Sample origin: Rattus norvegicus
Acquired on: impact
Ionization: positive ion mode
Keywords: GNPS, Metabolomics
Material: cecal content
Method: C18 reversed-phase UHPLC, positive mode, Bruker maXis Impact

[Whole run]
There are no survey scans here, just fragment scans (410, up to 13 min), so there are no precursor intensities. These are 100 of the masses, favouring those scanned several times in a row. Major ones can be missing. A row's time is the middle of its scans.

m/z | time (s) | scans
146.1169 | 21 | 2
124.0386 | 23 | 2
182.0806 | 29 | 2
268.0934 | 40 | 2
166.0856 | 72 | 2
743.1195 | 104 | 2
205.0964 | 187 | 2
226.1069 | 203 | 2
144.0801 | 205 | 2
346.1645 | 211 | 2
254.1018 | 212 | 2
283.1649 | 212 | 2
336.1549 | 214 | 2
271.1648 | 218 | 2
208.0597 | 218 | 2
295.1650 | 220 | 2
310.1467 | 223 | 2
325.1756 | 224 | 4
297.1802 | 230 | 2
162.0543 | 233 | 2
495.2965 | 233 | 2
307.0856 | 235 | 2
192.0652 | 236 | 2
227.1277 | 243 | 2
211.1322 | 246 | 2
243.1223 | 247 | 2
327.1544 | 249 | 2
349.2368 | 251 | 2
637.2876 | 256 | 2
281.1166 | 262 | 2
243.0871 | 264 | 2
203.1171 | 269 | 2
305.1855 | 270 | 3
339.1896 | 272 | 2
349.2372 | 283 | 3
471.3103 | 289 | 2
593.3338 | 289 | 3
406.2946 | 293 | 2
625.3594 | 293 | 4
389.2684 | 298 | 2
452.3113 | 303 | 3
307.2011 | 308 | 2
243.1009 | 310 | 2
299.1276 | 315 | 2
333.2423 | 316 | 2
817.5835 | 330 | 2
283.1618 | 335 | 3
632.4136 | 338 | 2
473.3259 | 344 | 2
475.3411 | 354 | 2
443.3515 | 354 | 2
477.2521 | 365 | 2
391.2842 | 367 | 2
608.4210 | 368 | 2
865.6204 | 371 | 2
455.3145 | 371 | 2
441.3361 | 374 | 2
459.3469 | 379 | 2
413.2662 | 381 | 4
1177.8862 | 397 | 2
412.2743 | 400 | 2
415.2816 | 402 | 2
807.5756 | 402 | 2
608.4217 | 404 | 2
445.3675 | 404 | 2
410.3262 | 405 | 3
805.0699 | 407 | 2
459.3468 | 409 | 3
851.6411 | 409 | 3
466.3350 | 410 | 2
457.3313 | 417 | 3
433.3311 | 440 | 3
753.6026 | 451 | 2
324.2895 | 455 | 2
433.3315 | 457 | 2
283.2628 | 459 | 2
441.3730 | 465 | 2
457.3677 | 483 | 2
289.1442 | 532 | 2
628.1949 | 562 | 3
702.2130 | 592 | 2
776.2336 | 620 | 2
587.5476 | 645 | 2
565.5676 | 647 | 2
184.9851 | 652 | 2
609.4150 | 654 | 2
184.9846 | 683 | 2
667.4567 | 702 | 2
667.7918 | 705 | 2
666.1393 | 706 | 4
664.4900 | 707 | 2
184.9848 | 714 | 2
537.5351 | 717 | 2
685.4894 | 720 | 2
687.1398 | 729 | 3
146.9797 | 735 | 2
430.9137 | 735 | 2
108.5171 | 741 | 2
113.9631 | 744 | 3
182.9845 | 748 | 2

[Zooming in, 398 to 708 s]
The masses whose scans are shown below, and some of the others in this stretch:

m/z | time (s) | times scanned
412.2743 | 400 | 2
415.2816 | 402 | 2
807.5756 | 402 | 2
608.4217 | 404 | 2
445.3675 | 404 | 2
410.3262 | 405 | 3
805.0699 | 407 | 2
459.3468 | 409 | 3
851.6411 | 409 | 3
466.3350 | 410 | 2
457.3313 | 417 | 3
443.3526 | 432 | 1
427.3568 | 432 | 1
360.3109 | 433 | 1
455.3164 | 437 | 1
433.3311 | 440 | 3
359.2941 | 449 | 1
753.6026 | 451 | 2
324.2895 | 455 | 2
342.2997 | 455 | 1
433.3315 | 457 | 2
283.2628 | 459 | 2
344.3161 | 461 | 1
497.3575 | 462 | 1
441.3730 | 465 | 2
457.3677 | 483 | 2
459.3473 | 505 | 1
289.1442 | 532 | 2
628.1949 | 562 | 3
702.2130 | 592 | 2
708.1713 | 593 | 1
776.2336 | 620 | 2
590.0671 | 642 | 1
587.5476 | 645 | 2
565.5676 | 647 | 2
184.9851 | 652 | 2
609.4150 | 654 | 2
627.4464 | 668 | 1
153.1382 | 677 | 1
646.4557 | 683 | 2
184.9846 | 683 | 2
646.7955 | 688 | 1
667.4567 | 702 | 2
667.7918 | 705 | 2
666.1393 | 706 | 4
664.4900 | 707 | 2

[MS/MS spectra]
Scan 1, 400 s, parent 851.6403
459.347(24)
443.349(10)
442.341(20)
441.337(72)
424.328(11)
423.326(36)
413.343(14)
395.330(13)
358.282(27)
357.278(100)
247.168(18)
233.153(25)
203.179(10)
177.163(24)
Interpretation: No confident formula. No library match.

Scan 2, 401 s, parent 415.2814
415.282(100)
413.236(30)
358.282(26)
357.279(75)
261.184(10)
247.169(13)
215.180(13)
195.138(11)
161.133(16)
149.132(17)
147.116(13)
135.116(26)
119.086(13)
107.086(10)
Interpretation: ChenoDeoxyCholic acid, CC(CCC(=O)O)C1CCC2C3C(O)CC4CC(O)CCC4(C)C3CCC12C or a close isomer (C24H40O4, [M+Na]+). Confidence 0.93. Likely class: Steroids and steroid derivatives.
Peaks: 107.086 C8H11+; 119.086 C9H11+; 135.116 C10H15+; 147.116 C11H15+; 149.132 C11H17+; 161.133 C12H17+; 215.180 C16H23+; 247.169 C16H23O2+ loss of C8H17NaO2; 261.184 C17H25O2+ loss of C7H15NaO2; 357.279 C24H37O2+; 415.282 precursor

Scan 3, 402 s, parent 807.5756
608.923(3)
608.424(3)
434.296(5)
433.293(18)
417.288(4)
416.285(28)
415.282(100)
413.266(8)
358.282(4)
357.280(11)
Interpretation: Comes out with scan 2, and the two masses fit one molecule, C24H40O4, as [M+Na]+ there and [2M+Na]+ here. So this ion is probably C48H80NaO8+.

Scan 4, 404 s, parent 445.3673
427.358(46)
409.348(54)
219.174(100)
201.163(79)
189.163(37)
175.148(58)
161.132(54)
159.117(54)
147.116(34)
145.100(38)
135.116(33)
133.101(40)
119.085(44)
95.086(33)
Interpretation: C29H49O3+; most likely C29H48O3 as [M+H]+. No structure assigned. Confidence 0.72.
Peaks: 95.086 C7H11+; 119.085 C9H11+; 133.101 C10H13+; 135.116 C10H15+; 145.100 C11H13+; 147.116 C11H15+; 159.117 C12H15+; 161.132 C12H17+; 175.148 C13H19+; 189.163 C14H21+; 201.163 C15H21+; 219.174 C15H23O+; 427.358 C29H47O2+ loss of H2O

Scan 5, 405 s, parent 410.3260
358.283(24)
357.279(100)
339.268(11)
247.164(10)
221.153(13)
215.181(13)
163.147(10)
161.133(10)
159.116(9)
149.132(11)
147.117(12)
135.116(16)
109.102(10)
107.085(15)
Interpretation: Appears at about the same time as scan 2, and the two masses fit one molecule, C24H40O4, as [M+Na]+ there and [M+NH4]+ here. So this ion is probably C24H44NO4+.
Ranked candidates for C24H40O4 [M+NH4]+: Deoxycholic acid, CC(CCC(=O)O)C1CCC2C3CCC4CC(O)CCC4(C)C3CC(O)C12C (0.28); ChenoDeoxyCholic acid, CC(CCC(=O)O)C1CCC2C3C(O)CC4CC(O)CCC4(C)C3CCC12C (0.06); Isodeoxycholic acid, CC(CCC(=O)O)C1CCC2C3C(O)CC4CCCCC4(C)C3CC(O)C12C (0.04); Hyodeoxycholic acid, CC(CCC(=O)O)C1CCC2C3CC(O)C4CC(O)CCC4(C)C3CCC12C (0.03); other (0.59)
Peaks: 107.085 C8H11+; 109.102 C8H13+; 135.116 C10H15+; 147.117 C11H15+; 149.132 C11H17+; 159.116 C12H15+; 161.133 C12H17+; 163.147 C12H19+; 221.153 C14H21O2+ loss of C10H23NO2; 339.268 C24H35O+; 357.279 C24H37O2+ loss of 2 H2O + NH3

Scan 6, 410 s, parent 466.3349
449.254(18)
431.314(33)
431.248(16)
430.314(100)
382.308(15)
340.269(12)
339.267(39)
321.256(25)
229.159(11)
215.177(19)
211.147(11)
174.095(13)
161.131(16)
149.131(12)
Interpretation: Mass differences fit 2 H2O to 430.314. Small ions: 149.131 C11H17+. No confident formula. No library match.

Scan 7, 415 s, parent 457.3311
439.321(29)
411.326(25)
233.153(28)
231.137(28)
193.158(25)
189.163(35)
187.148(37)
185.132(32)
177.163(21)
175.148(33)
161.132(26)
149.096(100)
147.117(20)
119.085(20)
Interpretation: C29H45O4+; most likely C29H44O4 as [M+H]+. No structure assigned. Confidence 0.85.
Ranked candidates for C29H44O4 [M+H]+: 30-Norhederagenin, C=C1CCC2(C(=O)O)CCC3(C)C(=CCC4C5(C)CCC(O)C(C)(CO)C5CCC43C)C2C1 (0.11); CC(C)=CCCC1=C2C(CC3(C)C2CC(O)C2C4(C)CCC(O)C(C)C4CCC23C)OC1=O (0.04); other (0.85)
Peaks: 119.085 C9H11+; 147.117 C11H15+; 149.096 C10H13O+; 161.132 C12H17+; 175.148 C13H19+; 177.163 C13H21+; 185.132 C14H17+; 187.148 C14H19+; 189.163 C14H21+; 193.158 C13H21O+; 231.137 C15H19O2+; 233.153 C15H21O2+; 411.326 C28H43O2+ loss of CH2O2; 439.321 C29H43O3+ loss of H2O

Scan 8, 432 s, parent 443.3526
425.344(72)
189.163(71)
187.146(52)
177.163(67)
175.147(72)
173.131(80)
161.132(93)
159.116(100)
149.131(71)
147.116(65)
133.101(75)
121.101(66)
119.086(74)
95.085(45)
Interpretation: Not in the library, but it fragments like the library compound (C=C(C)C1CCC2(C(=O)O)CCC3(C)C(CCC4C5(C)CCC(=O)C(C)(C)C5C(O)CC43C)C12) offset by -27.9949 = -CO. Formula C29H46O3, [M+H]+. Treat the relationship as a lead only.
Peaks: 95.085 C7H11+; 119.086 C9H11+; 121.101 C9H13+; 133.101 C10H13+; 147.116 C11H15+; 149.131 C11H17+; 159.116 C12H15+; 161.132 C12H17+; 173.131 C13H17+; 175.147 C13H19+; 177.163 C13H21+; 187.146 C14H19+; 189.163 C14H21+

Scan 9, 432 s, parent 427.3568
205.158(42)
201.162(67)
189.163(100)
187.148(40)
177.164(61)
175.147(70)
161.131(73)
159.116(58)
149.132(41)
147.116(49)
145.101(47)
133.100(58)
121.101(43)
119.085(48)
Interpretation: Ion formula C29H47O2+; adduct and structure open. Confidence 1.00.
Peaks: 119.085 C9H11+; 121.101 C9H13+; 133.100 C10H13+; 145.101 C11H13+; 147.116 C11H15+; 149.132 C11H17+; 159.116 C12H15+; 161.131 C12H17+; 175.147 C13H19+; 187.148 C14H19+; 189.163 C14H21+; 201.162 C15H21+; 205.158 C14H21O+

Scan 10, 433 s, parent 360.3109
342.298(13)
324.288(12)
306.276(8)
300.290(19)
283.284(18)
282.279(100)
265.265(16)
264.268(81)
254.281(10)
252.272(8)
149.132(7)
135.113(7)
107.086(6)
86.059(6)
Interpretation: A weak lead: Cer 20:0;O3, C20H41NO4, [M+H]+. Confidence 0.69.
Peaks: 86.059 C4H8NO+; 149.132 C11H17+; 264.268 C18H34N+; 282.279 C18H36NO+ loss of C2H6O3; 300.290 C18H38NO2+ loss of C2H4O2; 324.288 C20H38NO2+ loss of 2 H2O; 342.298 C20H40NO3+ loss of H2O

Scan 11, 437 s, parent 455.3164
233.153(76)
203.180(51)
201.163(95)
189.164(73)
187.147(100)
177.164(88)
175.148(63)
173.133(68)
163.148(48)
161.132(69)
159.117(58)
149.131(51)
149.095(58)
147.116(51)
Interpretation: Ion formula C29H43O4+; adduct and structure open. This scan alone may not settle the call. Confidence 0.93.
Peaks: 147.116 C11H15+; 149.095 C10H13O+; 159.117 C12H15+; 161.132 C12H17+; 163.148 C12H19+; 173.133 C13H17+; 175.148 C13H19+; 177.164 C13H21+; 187.147 C14H19+; 201.163 C15H21+; 203.180 C15H23+; 233.153 C15H21O2+

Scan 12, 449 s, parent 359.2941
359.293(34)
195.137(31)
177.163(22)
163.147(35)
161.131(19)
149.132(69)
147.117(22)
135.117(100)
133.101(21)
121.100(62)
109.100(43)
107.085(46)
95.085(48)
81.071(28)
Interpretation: Ion formula C24H39O2+; adduct and structure open. Confidence 1.00. Likely class: Steroids and steroid derivatives.
Peaks: 95.085 C7H11+; 107.085 C8H11+; 109.100 C8H13+; 121.100 C9H13+; 133.101 C10H13+; 135.117 C10H15+; 149.132 C11H17+; 161.131 C12H17+ loss of C12H22O2; 163.147 C12H19+ loss of C12H20O2; 177.163 C13H21+ loss of C11H18O2; 195.137 C12H19O2+ loss of C12H20; 359.293 precursor

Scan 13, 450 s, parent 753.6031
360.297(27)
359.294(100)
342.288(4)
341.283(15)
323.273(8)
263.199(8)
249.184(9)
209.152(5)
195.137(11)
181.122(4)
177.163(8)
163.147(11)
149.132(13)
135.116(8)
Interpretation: Ion formula C48H81O6+; adduct and structure open. Confidence 1.00. Likely class: Steroids and steroid derivatives.
Peaks: 135.116 C10H15+; 149.132 C11H17+; 163.147 C12H19+; 177.163 C13H21+; 181.122 C11H17O2+; 195.137 C12H19O2+; 209.152 C13H21O2+; 249.184 C16H25O2+; 263.199 C17H27O2+; 323.273 C24H35+; 341.283 C24H37O+; 359.294 C24H39O2+

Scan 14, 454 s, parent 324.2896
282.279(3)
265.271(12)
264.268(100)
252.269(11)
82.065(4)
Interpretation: Ion formula C20H38NO2+; adduct and structure open. Confidence 1.00. Likely class: Sphingolipids.
Peaks: 252.269 C17H34N+ loss of C3H4O2; 264.268 C18H34N+ loss of C2H4O2

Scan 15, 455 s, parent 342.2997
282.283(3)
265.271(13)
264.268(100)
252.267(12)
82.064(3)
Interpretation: Likely the lipid Cer 20:1;O2 (C20H39NO3, [M+H]+). Confidence 0.80.
Peaks: 252.267 C17H34N+ loss of C3H6O3; 264.268 C18H34N+ loss of C2H6O3

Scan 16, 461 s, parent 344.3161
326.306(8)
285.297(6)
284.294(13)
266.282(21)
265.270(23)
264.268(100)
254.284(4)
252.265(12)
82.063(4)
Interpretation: A weak lead: Cer 20:0;O2, C20H41NO3, [M+H]+. Confidence 0.68.
Peaks: 254.284 C17H36N+ loss of C3H6O3; 264.268 C18H34N+; 284.294 C18H38NO+ loss of C2H4O2; 326.306 C20H40NO2+ loss of H2O

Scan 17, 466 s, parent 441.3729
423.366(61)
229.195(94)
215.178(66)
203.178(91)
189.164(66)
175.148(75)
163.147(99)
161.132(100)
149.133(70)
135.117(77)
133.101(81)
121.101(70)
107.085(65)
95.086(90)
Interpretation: [M+H]+, C30H48O2, CC1(C)C=CC2(C)CCC3(C)C(=CCC4C5(C)CCC(O)C(C)(CO)C5CCC43C)C2C1, Soyaspongenol C [level 2]. Belongs to Prenol lipids.
Peaks: 95.086 C7H11+; 107.085 C8H11+; 121.101 C9H13+; 133.101 C10H13+; 135.117 C10H15+; 149.133 C11H17+; 161.132 C12H17+; 163.147 C12H19+; 175.148 C13H19+; 189.164 C14H21+; 203.178 C15H23+; 215.178 C16H23+; 229.195 C17H25+

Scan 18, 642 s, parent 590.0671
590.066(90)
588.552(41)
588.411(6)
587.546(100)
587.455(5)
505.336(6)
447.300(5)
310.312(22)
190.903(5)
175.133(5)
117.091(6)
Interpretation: Likely inorganic or metal-containing ion. Confidence 0.80.

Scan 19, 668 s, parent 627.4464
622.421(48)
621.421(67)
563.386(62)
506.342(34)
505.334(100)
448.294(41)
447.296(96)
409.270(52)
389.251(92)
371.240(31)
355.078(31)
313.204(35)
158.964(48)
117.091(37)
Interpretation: Small ions: 117.091 C6H13O2+. No confident formula. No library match.

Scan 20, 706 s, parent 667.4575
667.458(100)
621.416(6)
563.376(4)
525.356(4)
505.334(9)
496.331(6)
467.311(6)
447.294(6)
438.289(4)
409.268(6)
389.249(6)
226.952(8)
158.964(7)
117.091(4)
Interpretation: Mass differences fit C2H6O to 621.416. Small ions: 117.091 C6H13O2+. No confident formula. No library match.

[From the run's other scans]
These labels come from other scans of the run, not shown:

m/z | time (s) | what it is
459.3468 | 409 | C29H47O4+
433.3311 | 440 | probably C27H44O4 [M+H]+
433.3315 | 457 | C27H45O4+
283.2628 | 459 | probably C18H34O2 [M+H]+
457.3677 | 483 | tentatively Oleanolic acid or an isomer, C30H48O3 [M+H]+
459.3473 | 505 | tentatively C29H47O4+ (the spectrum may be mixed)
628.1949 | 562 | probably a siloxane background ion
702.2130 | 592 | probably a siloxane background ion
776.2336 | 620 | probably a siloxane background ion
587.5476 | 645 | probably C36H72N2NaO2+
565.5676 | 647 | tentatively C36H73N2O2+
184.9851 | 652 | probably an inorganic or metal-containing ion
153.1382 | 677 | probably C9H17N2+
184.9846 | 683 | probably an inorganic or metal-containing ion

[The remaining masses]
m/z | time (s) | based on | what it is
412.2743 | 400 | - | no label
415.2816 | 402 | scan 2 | ChenoDeoxyCholic acid or an isomer, C24H40O4 [M+Na]+
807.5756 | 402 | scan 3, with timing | probably [2M+Na]+ of the molecule that gives 415.2816 (ChenoDeoxyCholic acid or an isomer)
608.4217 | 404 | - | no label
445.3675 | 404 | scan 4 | probably C29H48O3 [M+H]+
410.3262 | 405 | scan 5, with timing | probably [M+NH4]+ of the molecule that gives 415.2816 (ChenoDeoxyCholic acid or an isomer)
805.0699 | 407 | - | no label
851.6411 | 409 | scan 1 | no label
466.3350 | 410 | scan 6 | no label
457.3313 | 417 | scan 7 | probably C29H44O4 [M+H]+
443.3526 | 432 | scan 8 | probably C29H46O3 [M+H]+
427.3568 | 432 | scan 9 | C29H47O2+
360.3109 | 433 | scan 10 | tentatively Cer 20:0;O3, C20H41NO4 [M+H]+
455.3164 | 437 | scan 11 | probably C29H43O4+
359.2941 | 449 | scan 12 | C24H39O2+
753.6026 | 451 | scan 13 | C48H81O6+
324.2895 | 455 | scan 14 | C20H38NO2+
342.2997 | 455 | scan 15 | likely Cer 20:1;O2, C20H39NO3 [M+H]+
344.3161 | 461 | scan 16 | tentatively Cer 20:0;O2, C20H41NO3 [M+H]+
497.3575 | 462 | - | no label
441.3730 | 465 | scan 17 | putatively Soyaspongenol C, C30H48O2 [M+H]+
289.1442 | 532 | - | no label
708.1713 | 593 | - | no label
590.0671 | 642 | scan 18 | probably an inorganic or metal-containing ion
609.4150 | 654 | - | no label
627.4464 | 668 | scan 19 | no label
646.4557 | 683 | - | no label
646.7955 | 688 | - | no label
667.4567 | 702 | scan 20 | no label
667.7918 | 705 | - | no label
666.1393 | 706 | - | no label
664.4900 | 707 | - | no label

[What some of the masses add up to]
- At 402 s, 3 masses probably come from one molecule, ChenoDeoxyCholic acid or an isomer (C24H40O4): 415.2816 [M+Na]+, 410.3262 [M+NH4]+ and 807.5756 [2M+Na]+.